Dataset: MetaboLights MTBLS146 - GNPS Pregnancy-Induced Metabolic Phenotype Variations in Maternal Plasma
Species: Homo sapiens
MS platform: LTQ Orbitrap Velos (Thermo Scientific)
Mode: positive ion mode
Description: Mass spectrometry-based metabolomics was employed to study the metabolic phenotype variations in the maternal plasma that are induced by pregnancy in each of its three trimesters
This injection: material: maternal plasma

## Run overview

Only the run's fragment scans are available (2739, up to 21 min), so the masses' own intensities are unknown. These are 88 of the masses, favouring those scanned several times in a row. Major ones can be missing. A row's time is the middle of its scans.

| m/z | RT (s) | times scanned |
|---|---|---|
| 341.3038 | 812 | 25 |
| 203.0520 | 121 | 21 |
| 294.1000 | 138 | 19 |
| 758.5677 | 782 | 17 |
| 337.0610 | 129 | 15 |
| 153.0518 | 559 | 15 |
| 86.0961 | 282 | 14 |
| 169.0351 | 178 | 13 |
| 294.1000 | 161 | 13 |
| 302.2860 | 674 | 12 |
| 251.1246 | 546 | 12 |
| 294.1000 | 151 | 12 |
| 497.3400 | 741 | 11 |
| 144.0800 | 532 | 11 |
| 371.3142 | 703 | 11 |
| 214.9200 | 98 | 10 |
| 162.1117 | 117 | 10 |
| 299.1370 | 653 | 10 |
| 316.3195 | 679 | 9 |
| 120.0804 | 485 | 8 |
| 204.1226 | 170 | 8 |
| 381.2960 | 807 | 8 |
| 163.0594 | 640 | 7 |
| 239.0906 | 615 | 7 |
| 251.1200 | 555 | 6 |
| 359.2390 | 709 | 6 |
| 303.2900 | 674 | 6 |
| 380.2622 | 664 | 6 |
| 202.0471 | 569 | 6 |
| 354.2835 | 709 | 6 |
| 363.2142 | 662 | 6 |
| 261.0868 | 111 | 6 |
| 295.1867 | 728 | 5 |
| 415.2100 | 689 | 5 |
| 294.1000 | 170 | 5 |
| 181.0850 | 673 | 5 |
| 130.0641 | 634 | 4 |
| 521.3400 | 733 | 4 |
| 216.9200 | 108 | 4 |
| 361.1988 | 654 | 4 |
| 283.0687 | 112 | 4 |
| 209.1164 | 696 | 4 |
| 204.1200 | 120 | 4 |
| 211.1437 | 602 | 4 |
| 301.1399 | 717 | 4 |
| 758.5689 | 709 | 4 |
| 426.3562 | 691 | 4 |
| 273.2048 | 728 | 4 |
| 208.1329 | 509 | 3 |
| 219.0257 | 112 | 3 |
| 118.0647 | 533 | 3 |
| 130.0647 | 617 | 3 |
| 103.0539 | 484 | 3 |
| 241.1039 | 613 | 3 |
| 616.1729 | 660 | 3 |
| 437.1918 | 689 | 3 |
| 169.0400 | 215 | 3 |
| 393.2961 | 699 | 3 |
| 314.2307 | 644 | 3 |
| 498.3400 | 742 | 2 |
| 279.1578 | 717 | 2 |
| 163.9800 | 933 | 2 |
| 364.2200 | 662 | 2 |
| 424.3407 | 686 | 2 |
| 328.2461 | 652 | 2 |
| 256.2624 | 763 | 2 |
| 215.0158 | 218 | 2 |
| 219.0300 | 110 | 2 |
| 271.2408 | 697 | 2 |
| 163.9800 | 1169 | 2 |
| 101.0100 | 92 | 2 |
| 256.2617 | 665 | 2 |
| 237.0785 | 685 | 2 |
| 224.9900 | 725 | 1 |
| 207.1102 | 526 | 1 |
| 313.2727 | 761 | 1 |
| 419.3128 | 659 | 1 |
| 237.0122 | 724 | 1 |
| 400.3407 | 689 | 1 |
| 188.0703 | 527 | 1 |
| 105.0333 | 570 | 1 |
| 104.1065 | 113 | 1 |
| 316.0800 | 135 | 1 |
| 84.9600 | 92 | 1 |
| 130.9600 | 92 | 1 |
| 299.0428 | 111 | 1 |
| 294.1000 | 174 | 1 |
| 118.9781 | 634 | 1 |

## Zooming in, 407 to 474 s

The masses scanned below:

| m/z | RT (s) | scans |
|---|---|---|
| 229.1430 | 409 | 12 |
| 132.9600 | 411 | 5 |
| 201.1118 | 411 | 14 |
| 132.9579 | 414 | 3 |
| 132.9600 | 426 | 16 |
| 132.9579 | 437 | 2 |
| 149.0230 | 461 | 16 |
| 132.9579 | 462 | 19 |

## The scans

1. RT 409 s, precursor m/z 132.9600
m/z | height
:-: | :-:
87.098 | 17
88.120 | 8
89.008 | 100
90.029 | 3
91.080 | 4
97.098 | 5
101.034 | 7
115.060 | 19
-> Likely inorganic or metal-containing ion. A better scan would help confirm this.

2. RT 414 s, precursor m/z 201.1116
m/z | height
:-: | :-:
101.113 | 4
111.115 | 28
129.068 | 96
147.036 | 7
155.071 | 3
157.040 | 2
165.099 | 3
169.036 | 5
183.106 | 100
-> Best ion formula, uncertain: C10H17O4+. A better scan would help confirm this. Much of the strong signal is not assigned to this ion.

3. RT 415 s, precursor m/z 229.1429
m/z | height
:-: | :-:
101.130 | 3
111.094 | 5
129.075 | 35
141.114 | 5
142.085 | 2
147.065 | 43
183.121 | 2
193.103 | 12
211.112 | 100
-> The ion is C12H21O4+. A better scan would help confirm this. Much of the strong signal is not assigned to this ion.

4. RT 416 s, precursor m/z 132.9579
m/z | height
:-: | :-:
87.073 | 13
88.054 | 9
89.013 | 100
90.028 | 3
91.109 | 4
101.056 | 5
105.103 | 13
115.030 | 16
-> Likely inorganic or metal-containing ion. A better scan would help confirm this.

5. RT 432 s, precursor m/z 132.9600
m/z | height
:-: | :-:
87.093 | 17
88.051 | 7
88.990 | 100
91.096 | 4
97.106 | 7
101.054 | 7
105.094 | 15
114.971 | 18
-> Likely inorganic or metal-containing ion. A better scan would help confirm this.

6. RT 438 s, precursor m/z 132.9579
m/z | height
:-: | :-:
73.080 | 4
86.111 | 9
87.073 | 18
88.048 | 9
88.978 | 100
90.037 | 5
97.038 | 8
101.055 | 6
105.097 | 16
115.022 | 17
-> Likely inorganic or metal-containing ion. A better scan would help confirm this.

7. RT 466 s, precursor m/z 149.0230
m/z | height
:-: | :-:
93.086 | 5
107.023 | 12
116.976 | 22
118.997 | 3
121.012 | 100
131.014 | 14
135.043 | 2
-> Best ion formula, uncertain: C8H5O3+. A better scan would help confirm this. Much of the strong signal is not assigned to this ion.

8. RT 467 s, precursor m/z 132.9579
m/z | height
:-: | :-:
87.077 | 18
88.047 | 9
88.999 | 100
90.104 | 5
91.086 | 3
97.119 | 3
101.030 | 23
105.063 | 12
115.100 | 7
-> Likely inorganic or metal-containing ion. A better scan would help confirm this.

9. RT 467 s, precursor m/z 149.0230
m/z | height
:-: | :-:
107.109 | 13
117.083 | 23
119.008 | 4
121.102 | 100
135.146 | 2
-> Best ion formula, uncertain: C8H5O3+. A better scan would help confirm this. Much of the strong signal is not assigned to this ion.

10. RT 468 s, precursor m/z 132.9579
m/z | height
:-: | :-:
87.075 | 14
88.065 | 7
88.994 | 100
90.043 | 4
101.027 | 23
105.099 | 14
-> Likely inorganic or metal-containing ion. A better scan would help confirm this.

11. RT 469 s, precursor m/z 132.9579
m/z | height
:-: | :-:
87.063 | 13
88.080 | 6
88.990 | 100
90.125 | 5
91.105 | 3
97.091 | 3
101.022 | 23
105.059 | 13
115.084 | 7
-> Likely inorganic or metal-containing ion. A better scan would help confirm this.

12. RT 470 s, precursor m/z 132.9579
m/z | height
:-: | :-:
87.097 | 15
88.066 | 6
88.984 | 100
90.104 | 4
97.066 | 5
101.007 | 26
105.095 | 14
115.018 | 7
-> Likely inorganic or metal-containing ion. A better scan would help confirm this.

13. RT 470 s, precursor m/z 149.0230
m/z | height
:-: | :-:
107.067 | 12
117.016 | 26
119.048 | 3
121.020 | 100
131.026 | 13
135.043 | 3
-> Best ion formula, uncertain: C8H5O3+. A better scan would help confirm this. Much of the strong signal is not assigned to this ion.

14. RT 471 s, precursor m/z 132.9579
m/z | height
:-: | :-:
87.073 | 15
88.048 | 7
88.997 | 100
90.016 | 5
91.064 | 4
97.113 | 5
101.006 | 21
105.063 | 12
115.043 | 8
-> Likely inorganic or metal-containing ion. A better scan would help confirm this.

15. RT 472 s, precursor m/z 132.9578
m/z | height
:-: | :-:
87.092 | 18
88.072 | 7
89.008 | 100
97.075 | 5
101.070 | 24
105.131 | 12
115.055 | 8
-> Likely inorganic or metal-containing ion. A better scan would help confirm this.

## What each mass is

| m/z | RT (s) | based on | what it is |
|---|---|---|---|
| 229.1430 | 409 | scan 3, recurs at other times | probably C12H21O4+ (the spectrum may be mixed) (perhaps background, or a peak's tail) |
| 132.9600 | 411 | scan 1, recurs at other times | probably an inorganic or metal-containing ion (perhaps background, or a peak's tail) |
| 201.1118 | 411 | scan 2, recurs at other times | tentatively C10H17O4+ (the spectrum may be mixed) (perhaps background, or a peak's tail) |
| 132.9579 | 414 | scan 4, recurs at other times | probably an inorganic or metal-containing ion (perhaps background, or a peak's tail) |
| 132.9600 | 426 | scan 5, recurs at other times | probably an inorganic or metal-containing ion (perhaps background, or a peak's tail) |
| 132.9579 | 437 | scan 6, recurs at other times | probably an inorganic or metal-containing ion (perhaps background, or a peak's tail) |
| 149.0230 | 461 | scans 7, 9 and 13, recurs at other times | tentatively C8H5O3+ (the spectrum may be mixed) (perhaps background, or a peak's tail) |
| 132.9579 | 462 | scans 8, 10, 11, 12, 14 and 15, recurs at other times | probably an inorganic or metal-containing ion (perhaps background, or a peak's tail) |